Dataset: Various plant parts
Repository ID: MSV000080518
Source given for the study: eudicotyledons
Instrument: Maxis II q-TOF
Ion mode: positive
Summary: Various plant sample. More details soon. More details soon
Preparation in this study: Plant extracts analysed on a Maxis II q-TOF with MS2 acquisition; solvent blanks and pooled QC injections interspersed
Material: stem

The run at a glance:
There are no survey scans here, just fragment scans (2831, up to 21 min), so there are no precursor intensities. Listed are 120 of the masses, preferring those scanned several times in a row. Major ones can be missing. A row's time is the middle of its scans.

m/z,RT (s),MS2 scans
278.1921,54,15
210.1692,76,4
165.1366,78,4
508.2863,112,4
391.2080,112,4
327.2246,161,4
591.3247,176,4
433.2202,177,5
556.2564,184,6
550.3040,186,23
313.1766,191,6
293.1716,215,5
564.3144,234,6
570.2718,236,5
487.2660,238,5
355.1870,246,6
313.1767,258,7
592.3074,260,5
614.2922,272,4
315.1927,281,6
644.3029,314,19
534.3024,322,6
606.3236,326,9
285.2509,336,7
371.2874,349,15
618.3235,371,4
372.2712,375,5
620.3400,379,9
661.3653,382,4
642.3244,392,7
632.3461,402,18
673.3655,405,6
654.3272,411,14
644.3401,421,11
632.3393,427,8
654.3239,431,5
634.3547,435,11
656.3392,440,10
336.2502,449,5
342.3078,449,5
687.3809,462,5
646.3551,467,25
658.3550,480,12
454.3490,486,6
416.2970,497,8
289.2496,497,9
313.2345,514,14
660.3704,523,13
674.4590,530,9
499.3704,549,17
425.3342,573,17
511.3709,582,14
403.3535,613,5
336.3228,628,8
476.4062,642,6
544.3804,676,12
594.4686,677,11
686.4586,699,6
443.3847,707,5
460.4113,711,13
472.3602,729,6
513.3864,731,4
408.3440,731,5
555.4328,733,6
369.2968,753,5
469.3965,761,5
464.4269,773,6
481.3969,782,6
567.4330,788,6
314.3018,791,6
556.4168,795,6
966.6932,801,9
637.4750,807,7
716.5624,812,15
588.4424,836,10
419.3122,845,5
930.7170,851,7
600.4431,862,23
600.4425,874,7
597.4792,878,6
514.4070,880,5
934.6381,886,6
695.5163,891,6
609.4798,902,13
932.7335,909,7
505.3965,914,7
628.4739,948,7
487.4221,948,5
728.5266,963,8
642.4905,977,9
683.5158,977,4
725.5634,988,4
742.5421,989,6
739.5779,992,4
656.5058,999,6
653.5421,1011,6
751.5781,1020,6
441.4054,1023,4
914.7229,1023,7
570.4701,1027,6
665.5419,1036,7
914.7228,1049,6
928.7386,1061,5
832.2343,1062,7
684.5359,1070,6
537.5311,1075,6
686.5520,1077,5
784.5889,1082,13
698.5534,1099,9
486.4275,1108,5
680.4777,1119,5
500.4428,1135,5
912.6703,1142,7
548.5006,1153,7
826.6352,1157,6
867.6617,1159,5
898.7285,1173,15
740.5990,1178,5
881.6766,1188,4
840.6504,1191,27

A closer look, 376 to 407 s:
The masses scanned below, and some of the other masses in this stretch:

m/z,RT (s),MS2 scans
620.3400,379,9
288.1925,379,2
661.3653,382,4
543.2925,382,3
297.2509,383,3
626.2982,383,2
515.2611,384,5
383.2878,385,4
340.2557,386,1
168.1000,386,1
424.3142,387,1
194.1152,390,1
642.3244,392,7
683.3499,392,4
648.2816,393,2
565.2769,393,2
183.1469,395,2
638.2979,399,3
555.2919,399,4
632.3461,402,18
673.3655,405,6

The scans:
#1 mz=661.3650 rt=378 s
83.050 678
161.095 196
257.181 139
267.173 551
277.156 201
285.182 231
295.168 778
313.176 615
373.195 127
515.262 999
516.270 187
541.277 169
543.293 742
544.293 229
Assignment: Best ion formula, uncertain: C35H53N2O10+. Another ion of the same compound would help confirm this. Confidence 0.57.
Fragment ions:
  83.050 C5H7O+
  161.095 C11H13O+
  267.173 C19H23O+
  373.195 C17H29N2O7+
  516.270 C32H38NO5+
  544.293 C30H42NO8+

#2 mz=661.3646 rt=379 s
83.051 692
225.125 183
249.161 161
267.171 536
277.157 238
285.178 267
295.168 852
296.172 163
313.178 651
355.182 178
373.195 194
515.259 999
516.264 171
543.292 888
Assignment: Best ion formula, uncertain: C35H53N2O10+. Another ion of the same compound would help confirm this. Confidence 0.55.
Fragment ions:
  285.178 C14H25N2O4+
  295.168 C20H23O2+
  373.195 C17H29N2O7+

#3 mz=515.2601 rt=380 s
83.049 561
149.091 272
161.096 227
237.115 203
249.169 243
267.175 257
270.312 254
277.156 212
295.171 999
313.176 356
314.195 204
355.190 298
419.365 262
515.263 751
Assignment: Best ion formula, uncertain: C29H39O8+. This scan alone may not settle the call. Confidence 0.79.
Fragment ions:
  83.049 C5H7O+
  161.096 C11H13O+
  249.169 C12H25O5+
  267.175 C19H23O+
  277.156 C20H21O+
  295.171 C20H23O2+
  313.176 C20H25O3+
  355.190 C22H27O4+
  515.263 C29H39O8+ (precursor)

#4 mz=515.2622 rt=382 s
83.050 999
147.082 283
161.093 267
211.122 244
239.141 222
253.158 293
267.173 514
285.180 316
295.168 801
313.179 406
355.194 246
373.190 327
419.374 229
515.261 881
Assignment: Best ion formula, uncertain: C29H39O8+. Confidence 0.66.
Fragment ions:
  83.050 C5H7O+
  147.082 C10H11O+
  239.141 C17H19O+
  253.158 C18H21O+
  267.173 C19H23O+
  295.168 C20H23O2+
  313.179 C20H25O3+
  355.194 C22H27O4+
  515.261 C29H39O8+ (precursor)

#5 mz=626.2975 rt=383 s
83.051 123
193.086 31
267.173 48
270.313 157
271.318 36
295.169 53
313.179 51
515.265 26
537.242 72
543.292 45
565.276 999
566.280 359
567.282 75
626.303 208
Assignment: Candidate ion formulas, none certain: C34H44NO10+ 0.08.

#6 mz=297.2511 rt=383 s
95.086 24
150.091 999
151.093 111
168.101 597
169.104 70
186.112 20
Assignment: C17H33N2O2+; most likely C17H29NO2 as [M+NH4]+. No structure assigned. Confidence 0.76.
Fragment ions:
  150.091 C9H12NO+
  168.101 C9H14NO2+

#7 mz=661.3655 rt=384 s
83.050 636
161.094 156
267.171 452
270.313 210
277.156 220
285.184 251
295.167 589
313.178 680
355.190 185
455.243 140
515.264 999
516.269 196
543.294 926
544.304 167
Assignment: Best ion formula, uncertain: C35H53N2O10+. Another ion of the same compound would help confirm this. Confidence 0.54.
Fragment ions:
  83.050 C5H7O+
  161.094 C11H13O+
  270.313 C18H40N+
  285.184 C19H25O2+
  355.190 C22H27O4+

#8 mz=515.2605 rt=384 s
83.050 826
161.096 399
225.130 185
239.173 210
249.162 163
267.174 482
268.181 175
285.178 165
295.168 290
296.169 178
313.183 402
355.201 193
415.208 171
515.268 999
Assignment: Best ion formula, uncertain: C29H39O8+. Confidence 0.80.
Fragment ions:
  83.050 C5H7O+
  161.096 C11H13O+
  225.130 C9H21O6+
  249.162 C19H21+
  267.174 C19H23O+
  295.168 C20H23O2+
  415.208 C24H31O6+
  515.268 C29H39O8+ (precursor)

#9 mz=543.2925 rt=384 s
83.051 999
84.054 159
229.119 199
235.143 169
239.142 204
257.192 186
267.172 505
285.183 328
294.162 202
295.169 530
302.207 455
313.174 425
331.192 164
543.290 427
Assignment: Low-mass fragments fit 83.051 C5H7O+.

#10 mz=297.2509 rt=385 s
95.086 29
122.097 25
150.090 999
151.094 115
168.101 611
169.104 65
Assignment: C17H33N2O2+; most likely C17H29NO2 as [M+NH4]+. No structure assigned. Confidence 0.76.
Fragment ions:
  150.090 C9H12NO+
  168.101 C9H14NO2+

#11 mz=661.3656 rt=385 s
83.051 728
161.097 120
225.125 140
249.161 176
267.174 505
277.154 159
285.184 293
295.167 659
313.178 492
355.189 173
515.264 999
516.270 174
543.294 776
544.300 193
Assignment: Best ion formula, uncertain: C35H53N2O10+. Another ion of the same compound would help confirm this. Confidence 0.54.
Fragment ions:
  83.051 C5H7O+
  161.097 C11H13O+
  267.174 C19H23O+
  277.154 C15H21N2O3+
  285.184 C19H25O2+
  516.270 C32H38NO5+

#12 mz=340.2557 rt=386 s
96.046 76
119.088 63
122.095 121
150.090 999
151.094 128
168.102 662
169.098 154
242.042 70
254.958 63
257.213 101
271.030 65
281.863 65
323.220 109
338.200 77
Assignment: Candidate ion formulas, none certain: C18H34N3O3+ 0.47.

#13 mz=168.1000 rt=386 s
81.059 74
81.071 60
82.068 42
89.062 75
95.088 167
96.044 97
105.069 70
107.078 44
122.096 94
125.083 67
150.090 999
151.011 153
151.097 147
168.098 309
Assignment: Best ion formula, uncertain: C9H14NO2+. Confidence 0.68.
Fragment ions:
  81.071 C6H9+ (C3H5NO2 lost)
  96.044 C5H6NO+ (C4H8O lost)
  105.069 C8H9+ (CH5NO2 lost)
  122.096 C8H12N+ (CH2O2 lost)
  150.090 C9H12NO+ (H2O lost)

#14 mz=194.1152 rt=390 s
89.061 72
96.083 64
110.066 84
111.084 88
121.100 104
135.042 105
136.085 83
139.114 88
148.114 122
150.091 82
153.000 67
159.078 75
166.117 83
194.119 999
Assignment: Neutral losses: H2O + NH3 to 159.078, C3H9N to 135.042. Low-mass fragments fit 89.061 C4H9O2+.

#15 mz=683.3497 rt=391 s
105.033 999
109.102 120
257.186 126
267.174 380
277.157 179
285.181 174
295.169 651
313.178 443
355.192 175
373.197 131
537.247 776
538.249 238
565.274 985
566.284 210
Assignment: Best ion formula, uncertain: C37H51N2O10+. Another ion of the same compound would help confirm this. Confidence 0.74.
Fragment ions:
  105.033 C7H5O+
  109.102 C8H13+
  257.186 C13H25N2O3+
  267.174 C19H23O+
  285.181 C14H25N2O4+
  295.169 C20H23O2+
  566.284 C36H40NO5+

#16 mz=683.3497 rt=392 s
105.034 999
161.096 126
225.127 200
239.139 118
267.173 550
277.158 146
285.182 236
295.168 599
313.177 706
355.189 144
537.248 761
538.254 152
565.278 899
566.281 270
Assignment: Unassigned.

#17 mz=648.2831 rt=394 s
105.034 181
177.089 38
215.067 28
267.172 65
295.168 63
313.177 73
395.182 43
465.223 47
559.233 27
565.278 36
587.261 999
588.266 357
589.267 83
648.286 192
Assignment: Candidate ion formulas, none certain: C36H42NO10+ 0.12.

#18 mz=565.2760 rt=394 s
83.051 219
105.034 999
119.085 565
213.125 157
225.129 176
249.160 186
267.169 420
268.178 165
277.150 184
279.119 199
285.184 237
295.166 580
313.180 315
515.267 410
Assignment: Low-mass fragments fit 83.051 C5H7O+. Candidate ion formulas, none certain: C28H41N2O10+ 0.26. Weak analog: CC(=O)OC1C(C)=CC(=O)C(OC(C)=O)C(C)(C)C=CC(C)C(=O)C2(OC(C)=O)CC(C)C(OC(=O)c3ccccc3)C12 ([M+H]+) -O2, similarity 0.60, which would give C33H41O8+.

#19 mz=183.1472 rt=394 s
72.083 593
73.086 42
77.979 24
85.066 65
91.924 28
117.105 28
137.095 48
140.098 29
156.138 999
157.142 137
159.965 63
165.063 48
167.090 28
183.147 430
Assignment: C10H19N2O+; most likely C10H18N2O as [M+H]+. No structure assigned. This scan alone may not settle the call. Confidence 0.88.
Structure candidates, most likely first:
  N-(1-cyano-2-methylpropyl)-3-methylbutanamide, CC(C)CC(=O)NC(C#N)C(C)C as [M+H]+: 7%
  Valrocemide, CCCC(CCC)C(=O)NCC(N)=O as [M+H-H2O]+: 3%
  N-(1-cyano-2-methylpropyl)-2,2-dimethylpropanamide, CC(C)C(C#N)NC(=O)C(C)(C)C as [M+H]+: 3%
  other: 87%
Fragment ions:
  85.066 C5H9O+ (C5H10N2 lost)
  137.095 C9H13O+ (CH6N2 lost)
  156.138 C9H18NO+ (HCN lost)
  183.147 C10H19N2O+ (precursor)

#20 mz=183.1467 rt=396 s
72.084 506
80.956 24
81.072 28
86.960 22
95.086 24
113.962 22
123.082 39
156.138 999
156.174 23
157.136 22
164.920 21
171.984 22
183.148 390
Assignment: C10H19N2O+; most likely C10H18N2O as [M+H]+. No structure assigned. This scan alone may not settle the call. Confidence 0.87.
Fragment ions:
  156.138 C9H18NO+ (HCN lost)
  183.148 C10H19N2O+ (precursor)

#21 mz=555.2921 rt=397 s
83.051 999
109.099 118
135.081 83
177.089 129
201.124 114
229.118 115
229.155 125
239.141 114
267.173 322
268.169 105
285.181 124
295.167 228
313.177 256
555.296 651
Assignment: Best ion formula, uncertain: C32H43O8+.

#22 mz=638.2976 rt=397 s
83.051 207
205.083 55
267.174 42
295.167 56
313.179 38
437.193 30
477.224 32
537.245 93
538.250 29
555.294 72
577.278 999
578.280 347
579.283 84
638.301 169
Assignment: C35H44NO10+; most likely C35H43NO10 as [M+H]+. No structure assigned. This scan alone may not settle the call. Confidence 0.72.
Structure candidates for C35H43NO10 [M+H]+, most likely first:
  C=C(C)C1C=CC(OC(=O)c2cccnc2)C23COC(C)(C(=O)C4(OC(C)=O)CC(C)C(OC(=O)CC)C4C2OC(=O)CCC)C13: 7%
  C=C(C)C1C=CC(OC(=O)c2ccccn2)C23COC(C)(C(=O)C4(OC(C)=O)CC(C)C(OC(=O)CC)C4C2OC(=O)CCC)C13: 3%
  C=C(C)C1C=CC(OC(=O)c2cccnc2)C23COC(C)(C(=O)C4(OC(C)=O)CC(C)C(OC(=O)CCC)C4C2OC(=O)CC)C13: 3%
  C=C(C)C1C=CC(OC(=O)c2ccccn2)C23COC(C)(C(=O)C4(OC(C)=O)CC(C)C(OC(=O)CCC)C4C2OC(=O)CC)C13: 3%
  other: 84%
Fragment ions:
  83.051 C5H7O+
  267.174 C19H23O+
  295.167 C20H23O2+
  537.245 C31H37O8+
  555.294 C32H43O8+ (C3HNO2 lost)
  577.278 C34H41O8+ (CH3NO2 lost)
  638.301 C35H44NO10+ (precursor)

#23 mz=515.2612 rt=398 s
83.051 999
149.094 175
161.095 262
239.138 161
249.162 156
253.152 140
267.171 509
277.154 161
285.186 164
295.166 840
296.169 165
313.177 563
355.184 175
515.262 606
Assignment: Best ion formula, uncertain: C29H39O8+. Confidence 0.80. Likely class: Prenol lipids.
Fragment ions:
  149.094 C10H13O+
  161.095 C11H13O+
  249.162 C19H21+
  267.171 C19H23O+
  285.186 C19H25O2+
  295.166 C20H23O2+
  313.177 C20H25O3+
  515.262 C29H39O8+ (precursor)

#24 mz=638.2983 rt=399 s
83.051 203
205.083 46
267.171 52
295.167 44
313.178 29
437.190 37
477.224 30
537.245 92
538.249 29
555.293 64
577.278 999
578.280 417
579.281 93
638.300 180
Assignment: C35H44NO10+; most likely C35H43NO10 as [M+H]+. No structure assigned. This scan alone may not settle the call. Confidence 0.72.
Structure candidates for C35H43NO10 [M+H]+, most likely first:
  C=C(C)C1C=CC(OC(=O)c2cccnc2)C23COC(C)(C(=O)C4(OC(C)=O)CC(C)C(OC(=O)CC)C4C2OC(=O)CCC)C13: 7%
  C=C(C)C1C=CC(OC(=O)c2ccccn2)C23COC(C)(C(=O)C4(OC(C)=O)CC(C)C(OC(=O)CC)C4C2OC(=O)CCC)C13: 3%
  C=C(C)C1C=CC(OC(=O)c2cccnc2)C23COC(C)(C(=O)C4(OC(C)=O)CC(C)C(OC(=O)CCC)C4C2OC(=O)CC)C13: 3%
  C=C(C)C1C=CC(OC(=O)c2ccccn2)C23COC(C)(C(=O)C4(OC(C)=O)CC(C)C(OC(=O)CCC)C4C2OC(=O)CC)C13: 3%
  other: 84%
Fragment ions:
  267.171 C19H23O+
  295.167 C20H23O2+
  537.245 C31H37O8+
  555.293 C32H43O8+ (C3HNO2 lost)
  577.278 C34H41O8+ (CH3NO2 lost)
  638.300 C35H44NO10+ (precursor)

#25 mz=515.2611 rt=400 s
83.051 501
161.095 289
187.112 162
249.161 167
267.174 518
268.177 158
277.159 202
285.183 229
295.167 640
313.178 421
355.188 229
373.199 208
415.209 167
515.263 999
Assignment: Best ion formula, uncertain: C29H39O8+. Confidence 0.80. Likely class: Prenol lipids.
Fragment ions:
  83.051 C5H7O+
  161.095 C11H13O+
  187.112 C13H15O+
  249.161 C19H21+
  267.174 C19H23O+
  277.159 C20H21O+
  285.183 C19H25O2+
  295.167 C20H23O2+
  313.178 C20H25O3+
  355.188 C22H27O4+
  373.199 C22H29O5+
  415.209 C24H31O6+
  515.263 C29H39O8+ (precursor)

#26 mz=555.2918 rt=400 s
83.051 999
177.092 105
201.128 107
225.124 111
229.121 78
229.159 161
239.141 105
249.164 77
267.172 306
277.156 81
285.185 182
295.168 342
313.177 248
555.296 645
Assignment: Best ion formula, uncertain: C32H43O8+. Confidence 0.63.
Fragment ions:
  83.051 C5H7O+
  177.092 C11H13O2+
  201.128 C14H17O+
  225.124 C16H17O+
  229.121 C15H17O2+
  229.159 C16H21O+
  239.141 C17H19O+
  249.164 C19H21+
  267.172 C19H23O+
  277.156 C20H21O+
  285.185 C19H25O2+
  295.168 C20H23O2+
  313.177 C20H25O3+
  555.296 C32H43O8+ (precursor)

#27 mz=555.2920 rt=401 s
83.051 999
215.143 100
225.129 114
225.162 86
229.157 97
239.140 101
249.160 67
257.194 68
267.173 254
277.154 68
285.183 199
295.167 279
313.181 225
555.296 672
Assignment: Best ion formula, uncertain: C32H43O8+. Confidence 0.63.
Fragment ions:
  83.051 C5H7O+
  215.143 C15H19O+
  225.129 C16H17O+
  225.162 C17H21+
  229.157 C16H21O+
  239.140 C17H19O+
  249.160 C19H21+
  267.173 C19H23O+
  285.183 C19H25O2+
  295.167 C20H23O2+
  313.181 C20H25O3+
  555.296 C32H43O8+ (precursor)

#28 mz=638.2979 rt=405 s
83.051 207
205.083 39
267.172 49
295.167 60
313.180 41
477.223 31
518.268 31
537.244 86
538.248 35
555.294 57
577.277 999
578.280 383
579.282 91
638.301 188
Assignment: C35H44NO10+; most likely C35H43NO10 as [M+H]+. No structure assigned. This scan alone may not settle the call. Confidence 0.72.
Structure candidates for C35H43NO10 [M+H]+, most likely first:
  C=C(C)C1C=CC(OC(=O)c2cccnc2)C23COC(C)(C(=O)C4(OC(C)=O)CC(C)C(OC(=O)CC)C4C2OC(=O)CCC)C13: 7%
  C=C(C)C1C=CC(OC(=O)c2ccccn2)C23COC(C)(C(=O)C4(OC(C)=O)CC(C)C(OC(=O)CC)C4C2OC(=O)CCC)C13: 3%
  C=C(C)C1C=CC(OC(=O)c2cccnc2)C23COC(C)(C(=O)C4(OC(C)=O)CC(C)C(OC(=O)CCC)C4C2OC(=O)CC)C13: 3%
  C=C(C)C1C=CC(OC(=O)c2ccccn2)C23COC(C)(C(=O)C4(OC(C)=O)CC(C)C(OC(=O)CCC)C4C2OC(=O)CC)C13: 3%
  other: 84%
Fragment ions:
  83.051 C5H7O+
  267.172 C19H23O+
  295.167 C20H23O2+
  313.180 C20H25O3+
  537.244 C31H37O8+
  555.294 C32H43O8+ (C3HNO2 lost)
  577.277 C34H41O8+ (CH3NO2 lost)
  638.301 C35H44NO10+ (precursor)

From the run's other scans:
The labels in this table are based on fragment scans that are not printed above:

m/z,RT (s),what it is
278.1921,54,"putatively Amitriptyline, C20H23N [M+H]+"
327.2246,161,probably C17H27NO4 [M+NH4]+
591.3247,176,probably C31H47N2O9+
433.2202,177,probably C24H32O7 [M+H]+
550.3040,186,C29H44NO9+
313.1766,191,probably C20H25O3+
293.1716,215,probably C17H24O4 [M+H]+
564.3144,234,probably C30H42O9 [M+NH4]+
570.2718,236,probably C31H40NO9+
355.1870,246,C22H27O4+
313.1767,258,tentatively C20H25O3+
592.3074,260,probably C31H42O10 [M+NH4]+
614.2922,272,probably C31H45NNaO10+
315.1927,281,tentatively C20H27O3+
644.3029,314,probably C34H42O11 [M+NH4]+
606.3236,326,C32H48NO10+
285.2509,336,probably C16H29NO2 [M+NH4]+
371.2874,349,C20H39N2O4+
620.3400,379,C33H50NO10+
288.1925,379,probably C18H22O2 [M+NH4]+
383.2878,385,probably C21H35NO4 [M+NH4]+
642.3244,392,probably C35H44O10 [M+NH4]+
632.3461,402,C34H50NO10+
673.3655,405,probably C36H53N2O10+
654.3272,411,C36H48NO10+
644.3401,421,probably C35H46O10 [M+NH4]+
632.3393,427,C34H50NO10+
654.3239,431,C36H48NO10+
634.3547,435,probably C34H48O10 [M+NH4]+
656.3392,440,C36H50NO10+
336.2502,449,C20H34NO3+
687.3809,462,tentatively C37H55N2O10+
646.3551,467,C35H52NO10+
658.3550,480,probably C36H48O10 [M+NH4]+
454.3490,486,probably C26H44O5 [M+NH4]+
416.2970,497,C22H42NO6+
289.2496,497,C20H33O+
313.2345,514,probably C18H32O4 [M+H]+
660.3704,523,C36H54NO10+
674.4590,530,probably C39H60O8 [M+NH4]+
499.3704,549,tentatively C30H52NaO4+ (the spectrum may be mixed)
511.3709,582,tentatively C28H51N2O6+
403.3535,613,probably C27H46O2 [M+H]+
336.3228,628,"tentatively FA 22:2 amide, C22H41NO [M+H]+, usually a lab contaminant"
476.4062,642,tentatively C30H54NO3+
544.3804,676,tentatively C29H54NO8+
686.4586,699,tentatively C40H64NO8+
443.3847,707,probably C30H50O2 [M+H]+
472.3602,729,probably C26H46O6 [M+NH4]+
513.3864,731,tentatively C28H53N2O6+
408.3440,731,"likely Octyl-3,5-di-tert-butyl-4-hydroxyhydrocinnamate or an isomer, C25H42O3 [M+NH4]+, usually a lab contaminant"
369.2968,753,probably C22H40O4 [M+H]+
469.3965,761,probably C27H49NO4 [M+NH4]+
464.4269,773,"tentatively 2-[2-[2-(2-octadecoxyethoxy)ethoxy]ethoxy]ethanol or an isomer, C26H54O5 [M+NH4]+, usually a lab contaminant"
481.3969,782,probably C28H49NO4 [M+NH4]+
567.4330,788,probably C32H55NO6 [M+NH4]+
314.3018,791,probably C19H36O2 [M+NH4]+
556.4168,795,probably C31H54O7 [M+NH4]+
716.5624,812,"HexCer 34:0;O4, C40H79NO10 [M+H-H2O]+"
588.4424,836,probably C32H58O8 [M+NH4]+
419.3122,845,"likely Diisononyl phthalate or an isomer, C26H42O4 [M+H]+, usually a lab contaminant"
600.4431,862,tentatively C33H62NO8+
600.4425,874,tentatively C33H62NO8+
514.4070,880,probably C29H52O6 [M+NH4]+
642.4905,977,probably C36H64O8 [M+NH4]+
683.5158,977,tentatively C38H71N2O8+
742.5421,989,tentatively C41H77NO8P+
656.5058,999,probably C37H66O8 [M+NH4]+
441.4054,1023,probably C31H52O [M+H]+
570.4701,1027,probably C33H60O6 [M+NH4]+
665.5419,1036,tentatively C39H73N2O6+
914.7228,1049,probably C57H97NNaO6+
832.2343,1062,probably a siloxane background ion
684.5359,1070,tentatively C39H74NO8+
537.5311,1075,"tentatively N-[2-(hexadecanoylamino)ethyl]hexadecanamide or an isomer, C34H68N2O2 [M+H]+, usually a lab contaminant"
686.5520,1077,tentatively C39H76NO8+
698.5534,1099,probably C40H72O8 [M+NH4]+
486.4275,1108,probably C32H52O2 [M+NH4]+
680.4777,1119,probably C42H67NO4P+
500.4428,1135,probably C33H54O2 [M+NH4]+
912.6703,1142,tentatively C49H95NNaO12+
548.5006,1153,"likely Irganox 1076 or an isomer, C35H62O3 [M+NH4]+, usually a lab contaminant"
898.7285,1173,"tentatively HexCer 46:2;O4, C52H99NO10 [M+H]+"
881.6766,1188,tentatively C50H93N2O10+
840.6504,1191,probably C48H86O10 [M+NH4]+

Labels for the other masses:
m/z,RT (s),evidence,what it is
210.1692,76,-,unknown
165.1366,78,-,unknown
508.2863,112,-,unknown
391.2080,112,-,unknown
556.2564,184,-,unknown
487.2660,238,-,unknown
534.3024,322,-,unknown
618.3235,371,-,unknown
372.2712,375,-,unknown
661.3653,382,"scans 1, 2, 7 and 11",tentatively C35H53N2O10+
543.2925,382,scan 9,unknown
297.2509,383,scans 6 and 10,probably C17H29NO2 [M+NH4]+
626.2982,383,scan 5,unknown
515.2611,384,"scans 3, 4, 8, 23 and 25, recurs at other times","tentatively C29H39O8+ (perhaps background, or a peak's tail)"
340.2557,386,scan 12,unknown
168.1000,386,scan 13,tentatively C9H14NO2+
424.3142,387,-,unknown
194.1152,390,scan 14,unknown
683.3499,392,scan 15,tentatively C37H51N2O10+
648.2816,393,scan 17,unknown
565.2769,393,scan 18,unknown
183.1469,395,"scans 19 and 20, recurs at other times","probably C10H18N2O [M+H]+ (perhaps background, or a peak's tail)"
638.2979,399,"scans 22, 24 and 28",probably C35H43NO10 [M+H]+
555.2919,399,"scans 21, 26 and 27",tentatively C32H43O8+
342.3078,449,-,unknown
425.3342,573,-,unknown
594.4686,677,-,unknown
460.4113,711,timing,probably [M+NH4]+ of the molecule that gives 443.3847 (C30H50O2)
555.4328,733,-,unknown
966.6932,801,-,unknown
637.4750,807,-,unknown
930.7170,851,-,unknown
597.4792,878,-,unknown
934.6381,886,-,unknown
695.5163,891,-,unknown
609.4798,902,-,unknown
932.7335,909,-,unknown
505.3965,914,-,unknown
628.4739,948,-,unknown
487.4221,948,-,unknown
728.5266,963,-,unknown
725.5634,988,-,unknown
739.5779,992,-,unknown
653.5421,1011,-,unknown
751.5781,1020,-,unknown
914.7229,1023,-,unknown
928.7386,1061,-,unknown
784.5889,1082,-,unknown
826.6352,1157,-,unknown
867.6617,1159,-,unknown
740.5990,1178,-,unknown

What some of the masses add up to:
- At 707 s, 2 masses probably come from one molecule, C30H50O2: 443.3847 [M+H]+ and 460.4113 [M+NH4]+.